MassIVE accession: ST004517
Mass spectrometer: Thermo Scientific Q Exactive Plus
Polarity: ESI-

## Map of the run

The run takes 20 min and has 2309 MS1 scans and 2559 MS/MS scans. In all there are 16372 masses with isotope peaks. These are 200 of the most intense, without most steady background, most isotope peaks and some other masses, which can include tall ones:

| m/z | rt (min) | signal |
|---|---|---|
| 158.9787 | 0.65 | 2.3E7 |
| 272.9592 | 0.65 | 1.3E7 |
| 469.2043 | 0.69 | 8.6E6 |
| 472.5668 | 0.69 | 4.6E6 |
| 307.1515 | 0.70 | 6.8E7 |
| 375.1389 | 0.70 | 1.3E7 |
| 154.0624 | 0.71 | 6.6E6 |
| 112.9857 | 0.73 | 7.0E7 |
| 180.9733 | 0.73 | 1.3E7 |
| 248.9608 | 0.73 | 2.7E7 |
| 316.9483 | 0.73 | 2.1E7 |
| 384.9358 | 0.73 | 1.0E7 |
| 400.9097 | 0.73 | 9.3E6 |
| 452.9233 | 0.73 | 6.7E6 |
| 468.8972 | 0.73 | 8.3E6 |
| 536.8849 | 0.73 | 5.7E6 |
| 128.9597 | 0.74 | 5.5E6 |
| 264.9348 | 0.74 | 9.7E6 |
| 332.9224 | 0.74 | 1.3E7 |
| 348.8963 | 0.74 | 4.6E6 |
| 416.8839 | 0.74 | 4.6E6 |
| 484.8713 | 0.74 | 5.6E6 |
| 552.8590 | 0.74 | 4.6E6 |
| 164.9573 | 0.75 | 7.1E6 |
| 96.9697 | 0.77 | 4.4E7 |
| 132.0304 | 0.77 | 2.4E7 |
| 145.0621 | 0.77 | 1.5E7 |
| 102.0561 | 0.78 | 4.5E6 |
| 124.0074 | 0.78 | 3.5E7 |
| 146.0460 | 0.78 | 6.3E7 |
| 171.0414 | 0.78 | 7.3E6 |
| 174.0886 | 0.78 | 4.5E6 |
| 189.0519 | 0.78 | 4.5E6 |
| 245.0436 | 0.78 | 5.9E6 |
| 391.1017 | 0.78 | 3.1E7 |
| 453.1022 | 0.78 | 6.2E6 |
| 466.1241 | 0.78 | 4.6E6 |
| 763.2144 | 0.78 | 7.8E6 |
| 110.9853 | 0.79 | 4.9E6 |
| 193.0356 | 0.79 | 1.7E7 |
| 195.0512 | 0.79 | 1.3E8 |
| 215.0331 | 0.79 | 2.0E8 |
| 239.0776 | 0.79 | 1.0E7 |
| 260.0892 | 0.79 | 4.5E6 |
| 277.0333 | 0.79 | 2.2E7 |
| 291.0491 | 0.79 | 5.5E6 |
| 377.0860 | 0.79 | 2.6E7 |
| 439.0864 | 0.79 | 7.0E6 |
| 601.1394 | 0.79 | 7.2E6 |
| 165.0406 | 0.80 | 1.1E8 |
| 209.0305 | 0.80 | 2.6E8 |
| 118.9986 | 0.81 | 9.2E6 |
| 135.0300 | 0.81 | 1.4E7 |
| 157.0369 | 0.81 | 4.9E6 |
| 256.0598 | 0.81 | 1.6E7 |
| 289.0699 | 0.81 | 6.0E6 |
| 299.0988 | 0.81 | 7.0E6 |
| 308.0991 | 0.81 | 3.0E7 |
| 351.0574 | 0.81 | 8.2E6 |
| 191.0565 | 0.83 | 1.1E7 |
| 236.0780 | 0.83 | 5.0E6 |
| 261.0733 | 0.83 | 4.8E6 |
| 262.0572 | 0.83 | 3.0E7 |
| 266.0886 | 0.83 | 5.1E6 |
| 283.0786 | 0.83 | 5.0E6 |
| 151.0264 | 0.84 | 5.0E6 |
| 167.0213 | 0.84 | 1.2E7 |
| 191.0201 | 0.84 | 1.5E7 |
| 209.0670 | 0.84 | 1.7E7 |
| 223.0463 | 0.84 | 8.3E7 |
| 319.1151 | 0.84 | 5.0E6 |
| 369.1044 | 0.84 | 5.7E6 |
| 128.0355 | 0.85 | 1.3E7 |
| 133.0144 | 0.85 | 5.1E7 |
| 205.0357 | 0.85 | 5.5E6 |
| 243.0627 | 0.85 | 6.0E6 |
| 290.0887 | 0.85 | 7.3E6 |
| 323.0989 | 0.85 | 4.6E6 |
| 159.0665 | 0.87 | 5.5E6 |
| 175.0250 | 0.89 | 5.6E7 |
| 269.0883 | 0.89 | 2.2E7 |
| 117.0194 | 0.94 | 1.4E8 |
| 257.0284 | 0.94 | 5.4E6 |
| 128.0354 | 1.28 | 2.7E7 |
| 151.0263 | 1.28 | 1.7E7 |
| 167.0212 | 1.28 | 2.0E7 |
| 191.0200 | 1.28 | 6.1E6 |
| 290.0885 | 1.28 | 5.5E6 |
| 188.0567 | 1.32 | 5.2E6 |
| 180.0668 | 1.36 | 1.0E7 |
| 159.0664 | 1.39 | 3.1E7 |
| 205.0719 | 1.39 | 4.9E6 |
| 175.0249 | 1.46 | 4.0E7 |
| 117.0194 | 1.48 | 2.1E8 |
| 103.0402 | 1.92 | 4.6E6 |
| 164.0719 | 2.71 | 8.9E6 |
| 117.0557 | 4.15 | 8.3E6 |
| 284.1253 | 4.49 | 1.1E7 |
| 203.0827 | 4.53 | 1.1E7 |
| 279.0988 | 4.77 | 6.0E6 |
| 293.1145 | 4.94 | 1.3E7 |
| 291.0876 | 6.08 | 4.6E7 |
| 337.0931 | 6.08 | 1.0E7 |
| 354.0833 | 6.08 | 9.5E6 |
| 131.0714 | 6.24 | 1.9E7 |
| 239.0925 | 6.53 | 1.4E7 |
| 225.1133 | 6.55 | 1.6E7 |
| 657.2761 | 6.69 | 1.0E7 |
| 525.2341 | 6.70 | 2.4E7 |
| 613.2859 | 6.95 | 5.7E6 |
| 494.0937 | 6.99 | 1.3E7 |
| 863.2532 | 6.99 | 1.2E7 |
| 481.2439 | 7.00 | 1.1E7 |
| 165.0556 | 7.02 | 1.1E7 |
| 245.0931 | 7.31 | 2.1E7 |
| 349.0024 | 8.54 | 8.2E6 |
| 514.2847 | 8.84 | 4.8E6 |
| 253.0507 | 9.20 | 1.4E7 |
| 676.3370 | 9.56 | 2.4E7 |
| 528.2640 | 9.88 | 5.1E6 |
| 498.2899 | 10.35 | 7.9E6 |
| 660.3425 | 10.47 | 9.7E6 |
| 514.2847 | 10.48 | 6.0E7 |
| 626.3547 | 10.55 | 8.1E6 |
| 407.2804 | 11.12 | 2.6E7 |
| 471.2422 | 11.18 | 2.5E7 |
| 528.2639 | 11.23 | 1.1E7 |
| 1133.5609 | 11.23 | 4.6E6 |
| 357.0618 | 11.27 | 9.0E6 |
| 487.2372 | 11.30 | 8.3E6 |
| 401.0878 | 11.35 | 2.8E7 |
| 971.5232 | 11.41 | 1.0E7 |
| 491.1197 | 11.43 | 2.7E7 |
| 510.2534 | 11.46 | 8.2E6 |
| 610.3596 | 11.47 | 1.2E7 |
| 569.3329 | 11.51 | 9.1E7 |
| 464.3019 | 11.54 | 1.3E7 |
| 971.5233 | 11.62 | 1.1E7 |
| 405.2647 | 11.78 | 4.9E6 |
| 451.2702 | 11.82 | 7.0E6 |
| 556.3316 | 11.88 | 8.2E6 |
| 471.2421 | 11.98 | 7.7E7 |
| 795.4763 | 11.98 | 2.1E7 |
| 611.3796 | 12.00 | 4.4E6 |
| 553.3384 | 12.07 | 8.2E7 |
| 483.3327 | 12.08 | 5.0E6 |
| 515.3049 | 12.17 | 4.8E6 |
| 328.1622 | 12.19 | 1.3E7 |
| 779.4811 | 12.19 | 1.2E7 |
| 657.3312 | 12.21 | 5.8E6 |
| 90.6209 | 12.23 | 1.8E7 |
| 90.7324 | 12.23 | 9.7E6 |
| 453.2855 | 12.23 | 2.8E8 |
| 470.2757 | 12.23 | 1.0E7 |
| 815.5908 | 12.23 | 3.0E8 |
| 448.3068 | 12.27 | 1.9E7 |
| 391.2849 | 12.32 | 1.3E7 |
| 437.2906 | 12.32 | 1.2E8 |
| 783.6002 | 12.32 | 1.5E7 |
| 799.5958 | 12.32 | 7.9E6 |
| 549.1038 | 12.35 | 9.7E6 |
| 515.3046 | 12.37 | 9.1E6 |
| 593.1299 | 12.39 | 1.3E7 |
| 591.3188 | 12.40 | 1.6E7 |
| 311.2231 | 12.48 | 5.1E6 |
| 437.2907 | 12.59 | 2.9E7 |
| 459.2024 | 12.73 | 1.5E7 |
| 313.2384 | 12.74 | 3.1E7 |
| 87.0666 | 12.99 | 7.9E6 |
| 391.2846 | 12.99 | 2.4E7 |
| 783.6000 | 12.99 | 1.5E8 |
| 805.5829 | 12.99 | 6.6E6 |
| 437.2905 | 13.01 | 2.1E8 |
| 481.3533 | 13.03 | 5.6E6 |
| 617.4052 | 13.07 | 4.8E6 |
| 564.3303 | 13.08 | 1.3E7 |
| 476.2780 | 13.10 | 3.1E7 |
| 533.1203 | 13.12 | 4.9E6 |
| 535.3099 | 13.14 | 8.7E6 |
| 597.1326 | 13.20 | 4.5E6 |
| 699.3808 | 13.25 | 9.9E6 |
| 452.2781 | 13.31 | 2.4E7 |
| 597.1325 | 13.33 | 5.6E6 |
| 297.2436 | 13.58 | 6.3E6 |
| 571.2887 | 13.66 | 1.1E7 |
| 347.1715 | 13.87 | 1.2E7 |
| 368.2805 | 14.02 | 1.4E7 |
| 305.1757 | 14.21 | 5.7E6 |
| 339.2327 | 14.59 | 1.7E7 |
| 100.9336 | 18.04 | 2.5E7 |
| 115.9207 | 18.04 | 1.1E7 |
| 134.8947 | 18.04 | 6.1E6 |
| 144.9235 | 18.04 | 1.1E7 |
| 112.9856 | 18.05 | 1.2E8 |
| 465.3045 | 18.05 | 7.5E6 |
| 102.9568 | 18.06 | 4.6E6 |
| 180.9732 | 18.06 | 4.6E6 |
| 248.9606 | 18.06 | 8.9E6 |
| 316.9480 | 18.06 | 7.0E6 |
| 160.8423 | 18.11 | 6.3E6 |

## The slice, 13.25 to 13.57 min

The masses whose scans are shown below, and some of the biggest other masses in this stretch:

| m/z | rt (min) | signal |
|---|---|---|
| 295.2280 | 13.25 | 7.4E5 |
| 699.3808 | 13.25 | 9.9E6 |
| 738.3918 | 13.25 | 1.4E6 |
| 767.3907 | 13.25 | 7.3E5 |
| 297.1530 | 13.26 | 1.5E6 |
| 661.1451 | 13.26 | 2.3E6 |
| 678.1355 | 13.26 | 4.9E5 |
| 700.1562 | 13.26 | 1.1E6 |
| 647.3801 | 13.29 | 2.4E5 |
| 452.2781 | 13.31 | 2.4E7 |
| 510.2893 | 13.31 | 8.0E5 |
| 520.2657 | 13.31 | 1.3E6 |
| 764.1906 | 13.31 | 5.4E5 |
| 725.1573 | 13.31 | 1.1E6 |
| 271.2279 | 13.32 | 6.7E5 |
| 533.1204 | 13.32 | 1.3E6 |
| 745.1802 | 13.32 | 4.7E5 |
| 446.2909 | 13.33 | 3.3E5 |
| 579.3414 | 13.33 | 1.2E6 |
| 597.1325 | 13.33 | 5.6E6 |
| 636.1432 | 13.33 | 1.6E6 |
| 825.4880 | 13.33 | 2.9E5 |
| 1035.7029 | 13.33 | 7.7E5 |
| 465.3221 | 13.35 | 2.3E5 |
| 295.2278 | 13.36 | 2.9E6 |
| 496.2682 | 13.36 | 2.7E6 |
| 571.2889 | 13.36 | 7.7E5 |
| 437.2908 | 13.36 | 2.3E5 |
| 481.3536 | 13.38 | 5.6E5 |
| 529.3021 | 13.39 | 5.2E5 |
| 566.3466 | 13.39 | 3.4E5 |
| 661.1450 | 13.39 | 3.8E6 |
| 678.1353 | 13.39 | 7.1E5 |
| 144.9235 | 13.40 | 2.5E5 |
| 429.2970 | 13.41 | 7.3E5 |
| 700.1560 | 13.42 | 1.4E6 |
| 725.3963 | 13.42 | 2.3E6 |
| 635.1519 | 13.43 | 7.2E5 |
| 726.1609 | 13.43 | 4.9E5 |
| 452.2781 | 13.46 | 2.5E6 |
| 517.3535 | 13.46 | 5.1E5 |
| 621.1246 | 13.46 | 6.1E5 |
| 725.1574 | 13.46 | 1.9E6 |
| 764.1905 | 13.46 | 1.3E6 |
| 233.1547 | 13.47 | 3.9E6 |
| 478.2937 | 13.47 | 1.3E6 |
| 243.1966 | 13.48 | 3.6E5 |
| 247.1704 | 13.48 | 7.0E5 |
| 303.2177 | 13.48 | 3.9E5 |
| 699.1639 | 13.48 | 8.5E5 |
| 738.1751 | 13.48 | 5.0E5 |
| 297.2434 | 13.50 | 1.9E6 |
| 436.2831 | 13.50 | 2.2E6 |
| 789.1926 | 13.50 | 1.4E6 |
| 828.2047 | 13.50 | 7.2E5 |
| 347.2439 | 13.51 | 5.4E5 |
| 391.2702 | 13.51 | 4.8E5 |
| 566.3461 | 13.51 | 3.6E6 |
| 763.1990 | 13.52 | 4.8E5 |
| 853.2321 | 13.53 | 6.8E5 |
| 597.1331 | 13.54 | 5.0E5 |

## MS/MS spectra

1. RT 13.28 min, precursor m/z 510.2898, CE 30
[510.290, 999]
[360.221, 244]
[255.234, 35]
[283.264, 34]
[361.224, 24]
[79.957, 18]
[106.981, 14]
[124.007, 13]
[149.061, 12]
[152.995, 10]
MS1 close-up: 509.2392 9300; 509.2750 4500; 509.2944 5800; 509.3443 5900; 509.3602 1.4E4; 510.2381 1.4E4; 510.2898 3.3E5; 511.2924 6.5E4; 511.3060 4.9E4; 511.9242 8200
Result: Formula candidates: C27H44NO6S-, score 0.47. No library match.

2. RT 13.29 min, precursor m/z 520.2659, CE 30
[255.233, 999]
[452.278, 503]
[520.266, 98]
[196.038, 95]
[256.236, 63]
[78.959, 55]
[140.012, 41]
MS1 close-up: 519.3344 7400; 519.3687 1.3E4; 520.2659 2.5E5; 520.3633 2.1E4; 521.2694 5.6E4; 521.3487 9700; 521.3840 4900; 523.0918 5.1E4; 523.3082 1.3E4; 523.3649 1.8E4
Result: Probably LPE 16:0, C21H44NO7P, as [M-H+HCOONa]-. This ion alone may not settle the call.
Peak formulas, by exact mass: 78.959 O3P- | 255.233 C16H31O2- | 452.278 C21H43NO7P- loss of CHNaO2 | 520.266 C22H44NNaO9P- (precursor)

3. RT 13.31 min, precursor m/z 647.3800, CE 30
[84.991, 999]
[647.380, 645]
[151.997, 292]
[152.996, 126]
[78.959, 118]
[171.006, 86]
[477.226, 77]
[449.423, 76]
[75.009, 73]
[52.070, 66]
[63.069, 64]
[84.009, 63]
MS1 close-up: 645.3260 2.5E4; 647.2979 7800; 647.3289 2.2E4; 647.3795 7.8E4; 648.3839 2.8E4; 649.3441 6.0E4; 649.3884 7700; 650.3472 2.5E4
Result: The ion is C36H55O10-. A better scan would help confirm this. Some main peaks are unassigned, so the spectrum may be mixed.

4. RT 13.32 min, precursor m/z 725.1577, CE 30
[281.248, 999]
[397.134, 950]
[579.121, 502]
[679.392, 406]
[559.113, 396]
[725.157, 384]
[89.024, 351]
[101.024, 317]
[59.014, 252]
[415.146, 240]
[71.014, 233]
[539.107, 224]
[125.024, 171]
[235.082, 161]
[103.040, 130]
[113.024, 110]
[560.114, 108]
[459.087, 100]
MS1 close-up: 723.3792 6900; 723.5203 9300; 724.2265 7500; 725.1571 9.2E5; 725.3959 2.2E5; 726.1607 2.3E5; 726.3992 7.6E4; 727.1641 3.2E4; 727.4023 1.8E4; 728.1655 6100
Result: No formula scored well. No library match.

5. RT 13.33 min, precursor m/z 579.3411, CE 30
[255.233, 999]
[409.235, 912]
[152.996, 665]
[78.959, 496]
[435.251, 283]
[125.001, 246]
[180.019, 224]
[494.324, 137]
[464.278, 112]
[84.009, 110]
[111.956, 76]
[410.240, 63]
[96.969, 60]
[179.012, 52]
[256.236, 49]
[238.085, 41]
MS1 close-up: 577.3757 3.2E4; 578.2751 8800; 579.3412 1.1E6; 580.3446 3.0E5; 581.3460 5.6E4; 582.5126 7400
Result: The ion is C28H51O12-. A better scan would help confirm this. Some main peaks are unassigned, so the spectrum may be mixed.

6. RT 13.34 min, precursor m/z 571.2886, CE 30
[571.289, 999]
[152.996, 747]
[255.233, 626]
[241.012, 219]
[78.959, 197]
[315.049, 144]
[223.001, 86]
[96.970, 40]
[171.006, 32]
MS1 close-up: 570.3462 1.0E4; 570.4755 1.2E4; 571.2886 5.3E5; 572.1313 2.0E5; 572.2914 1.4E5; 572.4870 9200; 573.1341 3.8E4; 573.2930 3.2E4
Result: lysophosphatidylinositol; LPI 16:0; C25H49O12P; [M-H]-.
Peak formulas, by exact mass: 78.959 O3P- | 96.970 H2O4P- | 152.996 C3H6O5P- | 171.006 C3H8O6P- | 223.001 C6H8O7P- | 241.012 C6H10O8P- | 255.233 C16H31O2- | 315.049 C9H16O10P- | 571.289 C25H48O12P- (precursor)

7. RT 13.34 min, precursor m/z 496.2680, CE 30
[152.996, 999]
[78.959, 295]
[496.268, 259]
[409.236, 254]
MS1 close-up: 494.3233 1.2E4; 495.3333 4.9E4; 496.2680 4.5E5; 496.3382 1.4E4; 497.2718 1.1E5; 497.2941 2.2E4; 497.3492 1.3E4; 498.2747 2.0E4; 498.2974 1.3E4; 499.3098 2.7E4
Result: LPS 16:0, C22H44NO9P, [M-H]- (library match). Branching and the place of the chain on the backbone are not determined. Compound class: lysophosphatidylserine.
Peak formulas, by exact mass: 78.959 O3P- | 152.996 C3H6O5P- | 409.236 C19H38O7P- loss of C3H5NO2 | 496.268 C22H43NO9P- (precursor)

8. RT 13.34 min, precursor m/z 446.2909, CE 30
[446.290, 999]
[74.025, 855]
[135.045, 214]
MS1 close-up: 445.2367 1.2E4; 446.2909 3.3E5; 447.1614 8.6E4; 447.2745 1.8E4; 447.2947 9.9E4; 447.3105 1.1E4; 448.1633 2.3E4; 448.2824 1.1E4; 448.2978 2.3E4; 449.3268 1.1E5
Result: Likely formula C26H41NO5 ([M-H]-, ion C26H40NO5-). A better scan would help confirm this.
Peak formulas, by exact mass: 74.025 C2H4NO2- | 135.045 C8H7O2- | 446.290 C26H40NO5- (precursor)

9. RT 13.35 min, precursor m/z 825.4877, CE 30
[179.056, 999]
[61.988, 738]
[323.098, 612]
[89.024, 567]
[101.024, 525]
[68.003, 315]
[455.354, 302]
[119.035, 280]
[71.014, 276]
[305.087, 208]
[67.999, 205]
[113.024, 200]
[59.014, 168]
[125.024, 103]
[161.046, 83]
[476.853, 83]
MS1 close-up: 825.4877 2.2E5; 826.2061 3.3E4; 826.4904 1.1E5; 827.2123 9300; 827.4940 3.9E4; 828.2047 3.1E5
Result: No formula scored well. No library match.

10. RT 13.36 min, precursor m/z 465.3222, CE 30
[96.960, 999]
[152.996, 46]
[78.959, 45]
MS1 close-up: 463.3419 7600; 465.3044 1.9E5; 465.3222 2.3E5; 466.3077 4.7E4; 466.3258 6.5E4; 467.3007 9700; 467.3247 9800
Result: Best ion formula, uncertain: C27H45O6-.

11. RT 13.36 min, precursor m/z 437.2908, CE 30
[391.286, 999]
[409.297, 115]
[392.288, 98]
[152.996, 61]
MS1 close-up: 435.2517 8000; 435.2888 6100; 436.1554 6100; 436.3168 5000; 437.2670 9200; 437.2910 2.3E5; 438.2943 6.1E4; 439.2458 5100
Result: The ion is C25H41O6-. Class: Steroids and steroid derivatives.
Peak formulas, by exact mass: 391.286 C24H39O4- loss of CH2O2 | 409.297 C24H41O5- loss of CO

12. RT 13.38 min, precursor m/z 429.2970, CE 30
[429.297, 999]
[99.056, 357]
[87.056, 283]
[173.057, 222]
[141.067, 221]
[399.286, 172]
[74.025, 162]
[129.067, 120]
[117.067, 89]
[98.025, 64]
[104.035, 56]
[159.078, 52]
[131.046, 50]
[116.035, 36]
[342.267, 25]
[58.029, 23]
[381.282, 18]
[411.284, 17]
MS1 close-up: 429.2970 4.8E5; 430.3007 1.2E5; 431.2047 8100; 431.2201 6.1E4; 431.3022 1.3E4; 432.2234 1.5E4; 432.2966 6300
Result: Likely formula C22H42N2O6 ([M-H]-, ion C22H41N2O6-). Class: Carboxylic acids and derivatives.
Peak formulas, by exact mass: 58.029 C2H4NO- | 74.025 C2H4NO2- | 87.056 C3H7N2O- | 98.025 C4H4NO2- | 99.056 C4H7N2O- | 104.035 C3H6NO3- | 116.035 C4H6NO3- | 117.067 C4H9N2O2- | 129.067 C5H9N2O2- | 131.046 C4H7N2O3- | 141.067 C6H9N2O2- | 159.078 C6H11N2O3- | 173.057 C6H9N2O4- | 399.286 C21H39N2O5- loss of CH2O | 429.297 C22H41N2O6- (precursor)
Chance of each structure for C22H42N2O6 [M-H]-: N-3-hydroxy-13-methyl-hexadecanoyl glycyl-serine, CC(C)CCCCCCCCCCCC(O)CC(=O)NCC(=O)NC(CO)C(=O)O, p=0.24 | CCCCCCCCCCCCCCC(O)CC(=O)NCC(=O)NC(CO)C(=O)O (in silico), p=0.08 | none of these, p=0.68

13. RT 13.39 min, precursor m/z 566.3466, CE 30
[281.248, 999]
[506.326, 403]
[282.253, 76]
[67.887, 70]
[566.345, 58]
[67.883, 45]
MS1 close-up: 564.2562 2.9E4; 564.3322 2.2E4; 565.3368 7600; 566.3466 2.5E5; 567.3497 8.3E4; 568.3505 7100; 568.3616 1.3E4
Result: Lipid: LPC 18:1 (C26H52NO7P, [M+HCOO]-). Double-bond position and branching are not determined.
Peak formulas, by exact mass: 281.248 C18H33O2- | 506.326 C25H49NO7P- loss of C2H4O2 | 566.345 C27H53NO9P- (precursor)

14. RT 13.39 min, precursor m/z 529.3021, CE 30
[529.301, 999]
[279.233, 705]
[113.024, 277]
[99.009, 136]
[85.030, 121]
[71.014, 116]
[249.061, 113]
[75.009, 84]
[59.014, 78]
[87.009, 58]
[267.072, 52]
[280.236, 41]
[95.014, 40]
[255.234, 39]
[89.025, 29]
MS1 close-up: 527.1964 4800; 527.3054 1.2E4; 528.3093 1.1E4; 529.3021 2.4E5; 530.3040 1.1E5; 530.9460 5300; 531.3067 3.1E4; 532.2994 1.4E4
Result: [M-H]- of C27H46O10; a weak lead is CCCCCC=CCC=CCCCCCCCC(=O)OCC(O)COC1OC(C(=O)O)C(O)C(O)C1O or something close to it. Class: Fatty Acyls.
Peak formulas, by exact mass: 59.014 C2H3O2- | 71.014 C3H3O2- | 75.009 C2H3O3- | 85.030 C4H5O2- | 87.009 C3H3O3- | 89.025 C3H5O3- | 95.014 C5H3O2- | 99.009 C4H3O3- | 113.024 C5H5O3- | 249.061 C9H13O8- | 267.072 C9H15O9- | 279.233 C18H31O2- | 529.301 C27H45O10- (precursor)
Chance of each structure for C27H46O10 [M-H]-: CCCCCC=CCC=CCCCCCCCC(=O)OCC(O)COC1OC(C(=O)O)C(O)C(O)C1O, p=0.37 | none of these, p=0.63

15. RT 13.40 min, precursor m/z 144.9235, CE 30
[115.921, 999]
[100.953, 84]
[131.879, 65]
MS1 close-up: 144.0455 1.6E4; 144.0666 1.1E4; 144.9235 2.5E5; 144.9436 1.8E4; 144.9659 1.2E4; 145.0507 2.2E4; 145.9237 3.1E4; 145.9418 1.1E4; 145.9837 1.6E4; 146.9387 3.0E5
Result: Likely inorganic or metal-containing ion. A better scan would help confirm this.

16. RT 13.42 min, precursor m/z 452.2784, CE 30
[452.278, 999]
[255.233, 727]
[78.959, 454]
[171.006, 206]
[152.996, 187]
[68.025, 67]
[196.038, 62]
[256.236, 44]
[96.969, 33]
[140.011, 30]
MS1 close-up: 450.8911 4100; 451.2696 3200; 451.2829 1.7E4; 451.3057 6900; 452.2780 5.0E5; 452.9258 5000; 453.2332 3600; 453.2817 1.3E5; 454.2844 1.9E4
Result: Lipid: LPE 16:0 (C21H44NO7P, [M-H]-).
Peak formulas, by exact mass: 78.959 O3P- | 96.969 H2O4P- | 140.011 C2H7NO4P- | 152.996 C3H6O5P- | 171.006 C3H8O6P- | 196.038 C5H11NO5P- | 255.233 C16H31O2- | 452.278 C21H43NO7P- (precursor)

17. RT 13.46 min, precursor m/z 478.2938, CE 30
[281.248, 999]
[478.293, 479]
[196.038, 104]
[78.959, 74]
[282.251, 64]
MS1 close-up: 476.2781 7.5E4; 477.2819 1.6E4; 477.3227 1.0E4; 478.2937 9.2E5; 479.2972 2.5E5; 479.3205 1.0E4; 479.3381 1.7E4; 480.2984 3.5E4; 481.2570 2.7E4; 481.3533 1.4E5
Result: Lipid: LPE 18:1 (C23H46NO7P, [M-H]-). Double-bond position and branching are not determined.
Peak formulas, by exact mass: 78.959 O3P- | 196.038 C5H11NO5P- | 281.248 C18H33O2- | 478.293 C23H45NO7P- (precursor)

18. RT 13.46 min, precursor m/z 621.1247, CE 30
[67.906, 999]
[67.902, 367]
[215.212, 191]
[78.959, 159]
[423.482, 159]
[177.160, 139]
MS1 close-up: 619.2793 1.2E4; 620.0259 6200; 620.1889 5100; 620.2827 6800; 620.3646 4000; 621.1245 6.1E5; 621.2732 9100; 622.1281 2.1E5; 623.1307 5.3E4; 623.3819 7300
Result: Likely inorganic or metal-containing ion.

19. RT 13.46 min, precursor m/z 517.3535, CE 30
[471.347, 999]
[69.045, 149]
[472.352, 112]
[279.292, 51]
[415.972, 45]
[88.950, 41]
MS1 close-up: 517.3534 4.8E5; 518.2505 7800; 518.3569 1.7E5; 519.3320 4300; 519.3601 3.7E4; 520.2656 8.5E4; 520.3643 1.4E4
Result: The ion is C31H49O6-. Class: Prenol lipids.
Peak formulas, by exact mass: 471.347 C30H47O4- loss of CH2O2

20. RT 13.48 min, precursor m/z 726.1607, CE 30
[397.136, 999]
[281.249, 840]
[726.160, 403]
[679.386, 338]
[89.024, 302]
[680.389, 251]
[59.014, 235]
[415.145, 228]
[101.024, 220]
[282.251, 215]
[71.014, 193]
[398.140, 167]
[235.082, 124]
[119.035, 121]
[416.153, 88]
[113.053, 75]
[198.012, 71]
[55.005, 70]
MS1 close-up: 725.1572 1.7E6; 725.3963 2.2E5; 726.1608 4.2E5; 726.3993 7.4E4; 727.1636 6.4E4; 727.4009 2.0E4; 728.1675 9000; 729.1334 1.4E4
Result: No formula scored well. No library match.

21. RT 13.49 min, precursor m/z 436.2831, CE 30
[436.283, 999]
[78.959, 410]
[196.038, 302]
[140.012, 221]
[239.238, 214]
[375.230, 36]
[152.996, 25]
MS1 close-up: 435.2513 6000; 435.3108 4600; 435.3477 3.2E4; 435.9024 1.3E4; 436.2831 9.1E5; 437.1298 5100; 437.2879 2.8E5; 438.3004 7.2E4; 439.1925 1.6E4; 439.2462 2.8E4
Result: The ion is C21H43NO6P-. Class: Glycerophospholipids.
Peak formulas, by exact mass: 78.959 O3P- | 140.012 C2H7NO4P- | 152.996 C3H6O5P- | 196.038 C5H11NO5P- | 239.238 C16H31O- | 375.230 C19H36O5P- loss of C2H7NO | 436.283 C21H43NO6P- (precursor)

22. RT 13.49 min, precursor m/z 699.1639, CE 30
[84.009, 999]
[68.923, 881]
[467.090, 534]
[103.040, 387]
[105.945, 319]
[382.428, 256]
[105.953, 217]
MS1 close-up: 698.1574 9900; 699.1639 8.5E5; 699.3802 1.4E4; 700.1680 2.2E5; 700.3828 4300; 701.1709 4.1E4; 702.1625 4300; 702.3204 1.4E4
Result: No formula scored well. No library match.

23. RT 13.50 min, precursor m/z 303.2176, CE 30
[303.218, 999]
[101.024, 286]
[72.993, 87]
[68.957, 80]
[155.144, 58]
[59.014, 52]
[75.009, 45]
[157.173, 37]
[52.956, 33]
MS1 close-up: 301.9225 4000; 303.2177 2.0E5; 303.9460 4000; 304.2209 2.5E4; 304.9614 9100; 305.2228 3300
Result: Likely formula C16H32O5 ([M-H]-, ion C16H31O5-). Class: Carboxylic acids and derivatives.
Peak formulas, by exact mass: 59.014 C2H3O2- | 72.993 C2HO3- | 75.009 C2H3O3- | 101.024 C4H5O3- | 155.144 C10H19O- | 303.218 C16H31O5- (precursor)
Chance of each structure for C16H32O5 [M-H]-: 2-[2-(2-decoxyethoxy)ethoxy]acetic acid, CCCCCCCCCCOCCOCCOCC(=O)O (in silico), p=0.19 | 2-(1-decoxy-3-methoxypropan-2-yl)oxyacetic acid, CCCCCCCCCCOCC(COC)OCC(=O)O, p=0.03 | CCCCCC(CCC)COCCOCCOCC(=O)O (in silico), p=0.03 | none of these, p=0.75

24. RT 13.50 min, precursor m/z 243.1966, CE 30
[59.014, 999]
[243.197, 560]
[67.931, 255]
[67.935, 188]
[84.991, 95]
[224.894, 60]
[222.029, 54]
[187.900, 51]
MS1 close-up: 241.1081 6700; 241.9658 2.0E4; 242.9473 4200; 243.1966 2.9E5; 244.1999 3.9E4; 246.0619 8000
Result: Likely formula C14H28O3 ([M-H]-, ion C14H27O3-).
Peak formulas, by exact mass: 59.014 C2H3O2- | 243.197 C14H27O3- (precursor)
Chance of each structure for C14H28O3 [M-H]-: hydroxytetradecanoate, CCCCCCCCCCCC(O)CC(=O)O, p=0.46 | none of these, p=0.54

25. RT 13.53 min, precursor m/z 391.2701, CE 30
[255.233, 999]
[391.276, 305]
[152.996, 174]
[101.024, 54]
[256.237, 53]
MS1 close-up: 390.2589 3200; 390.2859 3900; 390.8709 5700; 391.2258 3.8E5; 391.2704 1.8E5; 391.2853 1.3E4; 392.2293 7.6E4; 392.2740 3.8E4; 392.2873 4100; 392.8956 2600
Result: Best ion formula, uncertain: C20H39O7-. The spectrum may be mixed.
Peak formulas, by exact mass: 101.024 C4H5O3- | 255.233 C16H31O2-

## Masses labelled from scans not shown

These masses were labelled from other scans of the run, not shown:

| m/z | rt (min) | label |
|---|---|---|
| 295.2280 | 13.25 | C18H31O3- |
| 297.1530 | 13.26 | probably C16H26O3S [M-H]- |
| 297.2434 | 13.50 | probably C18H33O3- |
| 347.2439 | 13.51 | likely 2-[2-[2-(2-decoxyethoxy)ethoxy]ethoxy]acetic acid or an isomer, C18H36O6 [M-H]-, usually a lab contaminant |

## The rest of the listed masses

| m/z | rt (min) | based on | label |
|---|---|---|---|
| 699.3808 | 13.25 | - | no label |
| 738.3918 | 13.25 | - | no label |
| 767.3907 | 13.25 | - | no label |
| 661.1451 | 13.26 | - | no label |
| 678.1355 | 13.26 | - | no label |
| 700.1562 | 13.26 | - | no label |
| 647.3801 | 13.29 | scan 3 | probably C36H55O10- (the spectrum may be mixed) |
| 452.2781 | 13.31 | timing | probably [M-H]- of the molecule that gives 520.2657 (likely LPE 16:0) |
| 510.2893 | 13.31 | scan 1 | no label |
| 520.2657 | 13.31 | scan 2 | likely LPE 16:0, C21H44NO7P [M-H+HCOONa]- |
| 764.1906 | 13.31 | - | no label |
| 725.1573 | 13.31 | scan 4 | no label |
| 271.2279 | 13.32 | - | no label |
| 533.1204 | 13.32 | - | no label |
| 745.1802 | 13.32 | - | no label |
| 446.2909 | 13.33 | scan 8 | probably C26H41NO5 [M-H]- |
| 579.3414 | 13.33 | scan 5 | probably C28H51O12- (the spectrum may be mixed) |
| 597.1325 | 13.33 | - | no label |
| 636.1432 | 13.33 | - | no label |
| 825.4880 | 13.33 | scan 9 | no label |
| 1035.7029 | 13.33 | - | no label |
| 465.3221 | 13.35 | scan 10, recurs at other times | tentatively C27H45O6- (perhaps background, or a peak's tail) |
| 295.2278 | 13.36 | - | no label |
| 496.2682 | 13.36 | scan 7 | putatively LPS 16:0, C22H44NO9P [M-H]- |
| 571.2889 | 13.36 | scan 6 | LPI 16:0, C25H49O12P [M-H]- |
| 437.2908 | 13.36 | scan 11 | C25H41O6- |
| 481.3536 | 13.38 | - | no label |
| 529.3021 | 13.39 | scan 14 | tentatively CCCCCC=CCC=CCCCCCCCC(=O)OCC(O)COC1OC(C(=O)O)C(O)C(O)C1O or an isomer, C27H46O10 [M-H]- |
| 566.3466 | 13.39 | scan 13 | LPC 18:1, C26H52NO7P [M+HCOO]- |
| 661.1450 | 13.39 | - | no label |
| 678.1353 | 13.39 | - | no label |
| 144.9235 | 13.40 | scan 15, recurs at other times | probably an inorganic or metal-containing ion (perhaps background, or a peak's tail) |
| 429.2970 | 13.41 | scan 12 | probably C22H42N2O6 [M-H]- |
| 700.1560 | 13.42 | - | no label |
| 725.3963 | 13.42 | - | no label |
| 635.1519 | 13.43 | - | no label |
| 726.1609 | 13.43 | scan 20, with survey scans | probably an isotope peak of 725.1574 |
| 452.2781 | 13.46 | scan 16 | LPE 16:0, C21H44NO7P [M-H]- |
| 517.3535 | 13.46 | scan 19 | C31H49O6- |
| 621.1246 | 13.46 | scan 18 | probably an inorganic or metal-containing ion |
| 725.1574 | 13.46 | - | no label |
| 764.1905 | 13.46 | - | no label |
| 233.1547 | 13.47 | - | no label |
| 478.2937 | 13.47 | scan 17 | LPE 18:1, C23H46NO7P [M-H]- |
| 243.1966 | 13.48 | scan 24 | probably C14H28O3 [M-H]- |
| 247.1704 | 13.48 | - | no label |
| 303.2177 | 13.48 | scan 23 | probably C16H32O5 [M-H]- |
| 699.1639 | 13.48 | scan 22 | no label |
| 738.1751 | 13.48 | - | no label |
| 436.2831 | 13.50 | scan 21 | C21H43NO6P- |
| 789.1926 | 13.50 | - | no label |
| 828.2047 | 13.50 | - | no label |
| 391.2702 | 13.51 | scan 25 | tentatively C20H39O7- (the spectrum may be mixed) |
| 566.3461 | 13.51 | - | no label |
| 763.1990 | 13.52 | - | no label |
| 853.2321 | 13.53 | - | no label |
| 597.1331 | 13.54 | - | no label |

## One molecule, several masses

- At 13.31 min, 2 masses probably come from one molecule, likely LPE 16:0 (C21H44NO7P): 520.2657 [M-H+HCOONa]- and 452.2781 [M-H]-.